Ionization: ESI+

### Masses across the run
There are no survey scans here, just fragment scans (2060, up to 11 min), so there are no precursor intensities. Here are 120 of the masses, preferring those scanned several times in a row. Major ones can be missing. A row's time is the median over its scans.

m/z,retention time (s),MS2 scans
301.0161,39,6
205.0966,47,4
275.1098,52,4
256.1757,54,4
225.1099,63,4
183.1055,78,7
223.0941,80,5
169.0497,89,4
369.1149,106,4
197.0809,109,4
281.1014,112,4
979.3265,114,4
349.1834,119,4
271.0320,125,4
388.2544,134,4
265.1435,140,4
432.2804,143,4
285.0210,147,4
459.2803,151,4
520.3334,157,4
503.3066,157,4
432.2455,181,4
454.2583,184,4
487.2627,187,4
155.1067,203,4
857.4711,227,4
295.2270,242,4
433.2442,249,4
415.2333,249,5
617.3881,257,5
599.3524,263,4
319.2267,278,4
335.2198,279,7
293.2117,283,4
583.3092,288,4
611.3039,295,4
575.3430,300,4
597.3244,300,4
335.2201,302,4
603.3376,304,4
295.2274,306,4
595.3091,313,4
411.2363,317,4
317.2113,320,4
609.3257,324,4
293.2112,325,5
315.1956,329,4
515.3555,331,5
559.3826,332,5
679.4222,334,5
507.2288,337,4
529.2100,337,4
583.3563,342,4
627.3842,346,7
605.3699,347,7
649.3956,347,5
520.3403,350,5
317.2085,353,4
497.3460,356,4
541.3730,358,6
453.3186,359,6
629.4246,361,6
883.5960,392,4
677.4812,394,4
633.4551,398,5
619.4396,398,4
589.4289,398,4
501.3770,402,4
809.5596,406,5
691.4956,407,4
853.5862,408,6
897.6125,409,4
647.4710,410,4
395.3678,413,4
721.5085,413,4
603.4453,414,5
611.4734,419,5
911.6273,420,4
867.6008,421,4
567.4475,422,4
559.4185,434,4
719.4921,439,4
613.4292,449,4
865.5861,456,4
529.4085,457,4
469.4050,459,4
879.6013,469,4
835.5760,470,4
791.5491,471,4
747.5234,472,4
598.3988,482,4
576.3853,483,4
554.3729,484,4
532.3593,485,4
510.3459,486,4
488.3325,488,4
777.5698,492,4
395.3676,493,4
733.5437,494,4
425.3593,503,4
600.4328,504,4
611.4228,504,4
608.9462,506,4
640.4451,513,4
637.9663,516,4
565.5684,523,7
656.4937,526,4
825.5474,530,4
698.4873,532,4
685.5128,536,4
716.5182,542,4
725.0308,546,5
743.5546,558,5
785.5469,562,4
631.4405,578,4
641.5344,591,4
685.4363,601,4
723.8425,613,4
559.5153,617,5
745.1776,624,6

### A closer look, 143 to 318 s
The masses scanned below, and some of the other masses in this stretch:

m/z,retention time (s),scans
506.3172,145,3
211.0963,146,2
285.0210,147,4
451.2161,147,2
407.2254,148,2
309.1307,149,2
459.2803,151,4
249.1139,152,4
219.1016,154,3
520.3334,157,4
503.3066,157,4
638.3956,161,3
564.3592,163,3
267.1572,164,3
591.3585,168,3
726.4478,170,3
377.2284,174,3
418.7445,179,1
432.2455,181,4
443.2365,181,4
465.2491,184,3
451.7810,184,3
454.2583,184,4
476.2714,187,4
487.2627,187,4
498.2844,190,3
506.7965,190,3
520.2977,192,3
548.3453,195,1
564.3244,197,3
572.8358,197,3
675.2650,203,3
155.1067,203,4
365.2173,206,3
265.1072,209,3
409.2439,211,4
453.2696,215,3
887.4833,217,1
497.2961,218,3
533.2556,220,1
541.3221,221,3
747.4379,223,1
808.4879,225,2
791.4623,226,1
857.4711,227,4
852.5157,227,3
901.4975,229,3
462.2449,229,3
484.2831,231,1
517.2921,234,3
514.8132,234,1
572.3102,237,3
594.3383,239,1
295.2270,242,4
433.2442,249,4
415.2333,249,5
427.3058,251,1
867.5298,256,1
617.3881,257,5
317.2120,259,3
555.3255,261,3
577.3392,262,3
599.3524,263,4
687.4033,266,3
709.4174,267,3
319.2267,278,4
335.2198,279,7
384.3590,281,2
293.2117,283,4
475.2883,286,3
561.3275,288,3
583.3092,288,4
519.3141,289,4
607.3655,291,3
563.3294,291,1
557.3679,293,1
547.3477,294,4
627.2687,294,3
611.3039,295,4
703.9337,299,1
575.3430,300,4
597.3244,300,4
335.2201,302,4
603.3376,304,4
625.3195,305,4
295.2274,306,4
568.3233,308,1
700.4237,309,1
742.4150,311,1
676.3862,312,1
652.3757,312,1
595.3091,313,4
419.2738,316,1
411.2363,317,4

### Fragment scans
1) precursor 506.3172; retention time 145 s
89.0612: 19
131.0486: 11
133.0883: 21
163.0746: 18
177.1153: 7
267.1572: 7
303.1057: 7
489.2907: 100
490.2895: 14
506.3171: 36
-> Best ion formula, uncertain: C21H48NO12+. This ion alone may not settle the call. Confidence 0.53.
Assigned peaks:
  506.3171 precursor
  489.2907 C21H45O12+
  163.0746 C10H11O2+
  131.0486 C9H7O+

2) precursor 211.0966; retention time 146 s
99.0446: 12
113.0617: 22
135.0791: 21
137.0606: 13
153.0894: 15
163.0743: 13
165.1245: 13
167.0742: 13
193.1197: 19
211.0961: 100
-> Best ion formula, uncertain: C11H15O4+.

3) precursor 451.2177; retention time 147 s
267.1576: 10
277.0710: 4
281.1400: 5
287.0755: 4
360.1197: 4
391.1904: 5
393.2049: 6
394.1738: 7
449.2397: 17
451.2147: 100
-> No annotation.

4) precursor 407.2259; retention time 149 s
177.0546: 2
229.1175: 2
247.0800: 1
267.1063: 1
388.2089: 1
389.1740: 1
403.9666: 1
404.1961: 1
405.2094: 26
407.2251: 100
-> Ion formula C17H36NaO9+; adduct and structure open. This ion alone may not settle the call.

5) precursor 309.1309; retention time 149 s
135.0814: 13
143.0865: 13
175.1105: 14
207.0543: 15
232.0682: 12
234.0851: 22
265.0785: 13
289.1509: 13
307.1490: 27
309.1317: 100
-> Best ion formula, uncertain: C14H22NaO6+. A better scan would help confirm this.

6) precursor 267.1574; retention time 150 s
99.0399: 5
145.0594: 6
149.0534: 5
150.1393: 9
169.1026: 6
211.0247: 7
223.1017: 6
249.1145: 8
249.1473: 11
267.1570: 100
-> Best ion formula, uncertain: C13H24NaO4+. A better scan would help confirm this.

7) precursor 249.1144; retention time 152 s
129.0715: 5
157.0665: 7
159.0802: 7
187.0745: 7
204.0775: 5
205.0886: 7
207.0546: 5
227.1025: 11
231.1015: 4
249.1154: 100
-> Unassigned.

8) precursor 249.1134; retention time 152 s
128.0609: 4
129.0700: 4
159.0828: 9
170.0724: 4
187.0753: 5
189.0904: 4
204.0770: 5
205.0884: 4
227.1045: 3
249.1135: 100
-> Fragments with one fitting formula: 129.0700 C10H9+.

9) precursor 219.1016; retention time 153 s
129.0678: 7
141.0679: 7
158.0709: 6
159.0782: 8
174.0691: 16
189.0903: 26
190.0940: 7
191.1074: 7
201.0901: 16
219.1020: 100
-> Ion formula C13H15O3+; adduct and structure open. A better scan would help confirm this.

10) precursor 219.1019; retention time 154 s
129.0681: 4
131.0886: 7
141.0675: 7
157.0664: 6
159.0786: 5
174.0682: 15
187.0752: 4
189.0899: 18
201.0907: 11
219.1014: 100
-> Likely formula C13H16O4 ([M+H-H2O]+, ion C13H15O3+). A better scan would help confirm this. Confidence 0.82.
Assigned peaks:
  219.1014 precursor
  201.0907 C13H13O2+
  189.0899 C12H13O2+
  187.0752 C12H11O2+
  174.0682 C11H10O2+•
Possible structures for C13H16O4 [M+H-H2O]+ (probability):
  COc1cc(C2OCC3COCC32)ccc1O (0.36)
  COc1cc(C23COCC2COC3)ccc1O (0.13)
  not listed (0.51)

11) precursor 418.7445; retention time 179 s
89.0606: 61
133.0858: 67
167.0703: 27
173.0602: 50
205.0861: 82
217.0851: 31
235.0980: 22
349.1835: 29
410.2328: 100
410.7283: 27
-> Fragments with one fitting formula: 167.0703 C9H11O3+, 133.0858 C6H13O3+. Often a marker: 133.0858 (polyethylene glycol unit); isomers are possible.

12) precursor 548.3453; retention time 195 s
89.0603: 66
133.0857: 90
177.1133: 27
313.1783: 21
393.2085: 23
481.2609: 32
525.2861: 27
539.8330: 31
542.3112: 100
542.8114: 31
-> Fragments with one fitting formula: 133.0857 C6H13O3+. Often a marker: 133.0857 (polyethylene glycol unit); isomers are possible.

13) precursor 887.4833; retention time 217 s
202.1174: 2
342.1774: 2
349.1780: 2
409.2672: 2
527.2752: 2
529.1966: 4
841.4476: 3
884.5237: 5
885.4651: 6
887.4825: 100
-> No annotation.

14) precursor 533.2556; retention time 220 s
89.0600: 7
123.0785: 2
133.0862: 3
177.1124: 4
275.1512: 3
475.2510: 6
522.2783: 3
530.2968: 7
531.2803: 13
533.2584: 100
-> Fragments with one fitting formula: 133.0862 C6H13O3+, 89.0600 C4H9O2+. Often a marker: 133.0862 (polyethylene glycol unit), 89.0600 (polyethylene glycol unit); isomers are possible.

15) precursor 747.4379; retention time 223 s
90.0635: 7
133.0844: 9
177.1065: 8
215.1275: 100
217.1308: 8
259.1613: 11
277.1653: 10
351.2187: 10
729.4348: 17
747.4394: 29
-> Best ion formula, uncertain: C34H67O17+. This ion alone may not settle the call. Confidence 0.65.
Assigned peaks:
  747.4394 precursor
  277.1653 C13H25O6+
  215.1275 C11H19O4+

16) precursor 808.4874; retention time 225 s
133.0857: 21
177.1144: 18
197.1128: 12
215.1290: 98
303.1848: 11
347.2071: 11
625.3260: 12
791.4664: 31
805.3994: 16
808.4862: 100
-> Fragments with one fitting formula: 133.0857 C6H13O3+. Often a marker: 133.0857 (polyethylene glycol unit); isomers are possible.

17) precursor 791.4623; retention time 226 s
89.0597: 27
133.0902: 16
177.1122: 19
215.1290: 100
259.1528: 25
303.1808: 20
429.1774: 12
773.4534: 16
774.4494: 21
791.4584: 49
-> Fragments with one fitting formula: 89.0597 C4H9O2+. Often a marker: 89.0597 (polyethylene glycol unit); isomers are possible.

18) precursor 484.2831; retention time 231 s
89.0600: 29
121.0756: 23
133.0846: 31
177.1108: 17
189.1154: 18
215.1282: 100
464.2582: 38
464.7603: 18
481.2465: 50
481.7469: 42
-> Fragments with one fitting formula: 121.0756 C7H9N2+, 89.0600 C4H9O2+. Often a marker: 89.0600 (polyethylene glycol unit); isomers are possible.

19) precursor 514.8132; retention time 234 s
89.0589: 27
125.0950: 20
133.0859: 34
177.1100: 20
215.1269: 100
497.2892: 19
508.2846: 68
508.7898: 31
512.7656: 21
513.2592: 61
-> Fragments with one fitting formula: 133.0859 C6H13O3+, 89.0589 C4H9O2+. Often a marker: 133.0859 (polyethylene glycol unit), 89.0589 (polyethylene glycol unit); isomers are possible.

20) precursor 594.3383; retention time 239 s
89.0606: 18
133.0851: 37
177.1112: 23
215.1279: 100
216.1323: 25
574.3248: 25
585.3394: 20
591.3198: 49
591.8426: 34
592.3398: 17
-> No annotation.

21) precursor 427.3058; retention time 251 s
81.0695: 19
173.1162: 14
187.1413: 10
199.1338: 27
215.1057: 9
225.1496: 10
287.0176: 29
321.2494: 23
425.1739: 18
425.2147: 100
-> Fragments with one fitting formula: 81.0695 C6H9+.

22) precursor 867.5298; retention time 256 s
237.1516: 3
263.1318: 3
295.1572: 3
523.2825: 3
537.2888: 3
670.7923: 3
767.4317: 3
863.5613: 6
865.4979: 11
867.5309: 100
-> Not annotated.

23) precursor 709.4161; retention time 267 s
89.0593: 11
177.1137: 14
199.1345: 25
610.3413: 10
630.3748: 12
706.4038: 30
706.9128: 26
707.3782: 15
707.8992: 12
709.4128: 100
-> Fragments with one fitting formula: 89.0593 C4H9O2+. Often a marker: 89.0593 (polyethylene glycol unit); isomers are possible.

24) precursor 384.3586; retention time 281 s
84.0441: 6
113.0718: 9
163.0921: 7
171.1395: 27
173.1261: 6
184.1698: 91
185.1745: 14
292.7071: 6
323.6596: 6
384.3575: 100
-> Best ion formula, uncertain: C22H46N3O2+. Confidence 0.61.
Assigned peaks:
  384.3575 precursor
  184.1698 C11H22NO+
  84.0441 C4H6NO+

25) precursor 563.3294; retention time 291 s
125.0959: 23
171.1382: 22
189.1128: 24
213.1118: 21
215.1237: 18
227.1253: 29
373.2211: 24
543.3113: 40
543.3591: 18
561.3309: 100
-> Fragments with one fitting formula: 171.1382 C10H19O2+, 125.0959 C8H13O+.

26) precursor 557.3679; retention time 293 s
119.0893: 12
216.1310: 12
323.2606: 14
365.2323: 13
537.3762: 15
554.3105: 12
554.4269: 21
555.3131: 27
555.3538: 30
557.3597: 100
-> Not annotated.

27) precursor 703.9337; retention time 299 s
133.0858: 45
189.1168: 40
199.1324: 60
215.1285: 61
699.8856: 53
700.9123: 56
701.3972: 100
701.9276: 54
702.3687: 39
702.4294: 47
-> Fragments with one fitting formula: 133.0858 C6H13O3+. Often a marker: 133.0858 (polyethylene glycol unit); isomers are possible.

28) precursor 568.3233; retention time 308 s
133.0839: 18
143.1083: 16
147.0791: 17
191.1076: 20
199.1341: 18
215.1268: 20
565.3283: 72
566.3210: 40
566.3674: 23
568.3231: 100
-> Unknown.

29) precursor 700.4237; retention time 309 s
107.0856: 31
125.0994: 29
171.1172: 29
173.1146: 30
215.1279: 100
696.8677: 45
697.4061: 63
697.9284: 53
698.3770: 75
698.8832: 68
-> Best ion formula, uncertain: C36H62NO12+. This ion alone may not settle the call.

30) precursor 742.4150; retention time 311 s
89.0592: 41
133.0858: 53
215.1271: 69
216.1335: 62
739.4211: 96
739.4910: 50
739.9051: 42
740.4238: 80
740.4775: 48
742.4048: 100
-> Fragments with one fitting formula: 133.0858 C6H13O3+, 89.0592 C4H9O2+. Often a marker: 133.0858 (polyethylene glycol unit), 89.0592 (polyethylene glycol unit); isomers are possible.

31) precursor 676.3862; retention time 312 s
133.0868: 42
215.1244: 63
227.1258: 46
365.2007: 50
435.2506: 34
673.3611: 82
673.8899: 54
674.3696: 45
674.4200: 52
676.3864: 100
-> No confident match or formula.

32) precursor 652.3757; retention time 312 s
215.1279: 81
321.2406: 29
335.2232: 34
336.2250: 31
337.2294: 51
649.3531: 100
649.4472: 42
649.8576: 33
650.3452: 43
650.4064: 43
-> No confident match or formula.

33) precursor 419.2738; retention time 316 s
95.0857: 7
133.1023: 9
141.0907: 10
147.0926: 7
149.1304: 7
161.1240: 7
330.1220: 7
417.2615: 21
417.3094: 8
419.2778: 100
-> Fragments with one fitting formula: 141.0907 C8H13O2+, 95.0857 C7H11+.

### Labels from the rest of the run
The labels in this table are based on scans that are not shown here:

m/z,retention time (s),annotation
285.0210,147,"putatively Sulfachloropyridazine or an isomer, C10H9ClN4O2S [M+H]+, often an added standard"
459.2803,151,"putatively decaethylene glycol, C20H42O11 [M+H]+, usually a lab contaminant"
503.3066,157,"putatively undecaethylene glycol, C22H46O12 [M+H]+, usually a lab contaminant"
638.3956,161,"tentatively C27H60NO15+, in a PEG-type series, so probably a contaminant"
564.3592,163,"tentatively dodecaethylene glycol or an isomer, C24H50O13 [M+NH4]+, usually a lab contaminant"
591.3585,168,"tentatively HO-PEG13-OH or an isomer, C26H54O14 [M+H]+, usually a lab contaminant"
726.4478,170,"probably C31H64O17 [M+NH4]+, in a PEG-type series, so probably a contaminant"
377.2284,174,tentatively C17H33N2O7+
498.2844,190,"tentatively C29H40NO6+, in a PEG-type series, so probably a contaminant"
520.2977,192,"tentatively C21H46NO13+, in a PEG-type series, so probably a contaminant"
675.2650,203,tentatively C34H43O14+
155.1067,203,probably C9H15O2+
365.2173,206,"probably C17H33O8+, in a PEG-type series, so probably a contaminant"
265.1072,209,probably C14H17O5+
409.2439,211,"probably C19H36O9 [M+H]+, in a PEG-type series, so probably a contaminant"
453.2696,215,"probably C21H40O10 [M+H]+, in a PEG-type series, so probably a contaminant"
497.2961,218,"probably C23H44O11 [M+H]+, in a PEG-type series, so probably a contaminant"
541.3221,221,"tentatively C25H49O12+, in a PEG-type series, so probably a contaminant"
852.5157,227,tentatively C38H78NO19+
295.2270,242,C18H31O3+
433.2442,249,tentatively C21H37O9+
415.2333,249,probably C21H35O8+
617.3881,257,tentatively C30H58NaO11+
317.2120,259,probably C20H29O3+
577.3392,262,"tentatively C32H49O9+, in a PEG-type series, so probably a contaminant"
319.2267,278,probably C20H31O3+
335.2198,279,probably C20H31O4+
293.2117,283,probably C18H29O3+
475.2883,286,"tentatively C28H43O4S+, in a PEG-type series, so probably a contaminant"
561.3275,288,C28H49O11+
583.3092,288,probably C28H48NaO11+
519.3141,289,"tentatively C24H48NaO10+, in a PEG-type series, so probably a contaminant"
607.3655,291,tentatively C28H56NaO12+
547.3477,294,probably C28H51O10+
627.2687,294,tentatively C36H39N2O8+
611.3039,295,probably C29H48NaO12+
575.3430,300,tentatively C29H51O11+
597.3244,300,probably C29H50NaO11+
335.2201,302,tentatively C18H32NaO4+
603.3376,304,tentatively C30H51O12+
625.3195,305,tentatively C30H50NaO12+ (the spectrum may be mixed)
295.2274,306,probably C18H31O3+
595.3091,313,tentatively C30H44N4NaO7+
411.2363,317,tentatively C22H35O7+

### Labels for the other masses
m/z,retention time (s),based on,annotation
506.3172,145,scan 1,tentatively C21H48NO12+
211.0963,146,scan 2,tentatively C11H15O4+
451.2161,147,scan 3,unlabelled
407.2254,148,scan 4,probably C17H36NaO9+
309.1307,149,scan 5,tentatively C14H22NaO6+
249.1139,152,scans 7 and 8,unlabelled
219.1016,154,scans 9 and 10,probably C13H16O4 [M+H-H2O]+
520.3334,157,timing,"probably [M+NH4]+ of the molecule that gives 503.3066 (putatively undecaethylene glycol), usually a lab contaminant"
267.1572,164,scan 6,tentatively C13H24NaO4+
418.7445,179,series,"likely an ethoxylated polymer, one of a series 44.026 Da apart in neutral mass"
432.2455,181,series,"likely an ethoxylated polymer, one of a series 44.026 Da apart in neutral mass"
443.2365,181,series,"likely an ethoxylated polymer, one of a series 44.026 Da apart in neutral mass"
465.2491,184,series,"likely an ethoxylated polymer, one of a series 44.026 Da apart in neutral mass"
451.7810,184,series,"likely an ethoxylated polymer, one of a series 44.026 Da apart in neutral mass"
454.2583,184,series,"likely an ethoxylated polymer, one of a series 44.026 Da apart in neutral mass"
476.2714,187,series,"likely an ethoxylated polymer, one of a series 44.026 Da apart in neutral mass"
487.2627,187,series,"likely an ethoxylated polymer, one of a series 44.026 Da apart in neutral mass"
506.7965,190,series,"likely an ethoxylated polymer, one of a series 44.026 Da apart in neutral mass"
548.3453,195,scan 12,unlabelled
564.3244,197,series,"likely an ethoxylated polymer, one of a series 44.026 Da apart in neutral mass"
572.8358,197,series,"likely an ethoxylated polymer, one of a series 44.026 Da apart in neutral mass"
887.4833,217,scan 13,unlabelled
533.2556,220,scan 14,unlabelled
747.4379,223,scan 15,tentatively C34H67O17+
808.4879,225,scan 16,unlabelled
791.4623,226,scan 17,unlabelled
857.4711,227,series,"likely an ethoxylated polymer, one of a series 44.026 Da apart in neutral mass"
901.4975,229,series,"likely an ethoxylated polymer, one of a series 44.026 Da apart in neutral mass"
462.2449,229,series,"likely an ethoxylated polymer, one of a series 44.026 Da apart in neutral mass"
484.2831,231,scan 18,unlabelled
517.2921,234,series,"likely an ethoxylated polymer, one of a series 44.026 Da apart in neutral mass"
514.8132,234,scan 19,unlabelled
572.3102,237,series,"likely an ethoxylated polymer, one of a series 44.026 Da apart in neutral mass"
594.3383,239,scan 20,unlabelled
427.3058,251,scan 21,unlabelled
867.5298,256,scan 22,unlabelled
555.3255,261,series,"likely an ethoxylated polymer, one of a series 44.026 Da apart in neutral mass"
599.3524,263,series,"likely an ethoxylated polymer, one of a series 44.026 Da apart in neutral mass"
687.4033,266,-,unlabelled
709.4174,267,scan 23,unlabelled
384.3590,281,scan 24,tentatively C22H46N3O2+
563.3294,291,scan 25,unlabelled
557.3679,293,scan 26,unlabelled
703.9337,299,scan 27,unlabelled
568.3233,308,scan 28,unlabelled
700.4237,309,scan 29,tentatively C36H62NO12+
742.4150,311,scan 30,unlabelled
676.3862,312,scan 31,unlabelled
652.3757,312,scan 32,unlabelled
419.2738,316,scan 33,unlabelled

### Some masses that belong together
- At 157 s, 2 masses probably come from one molecule, putatively undecaethylene glycol (C22H46O12), usually a lab contaminant: 503.3066 [M+H]+ and 520.3334 [M+NH4]+.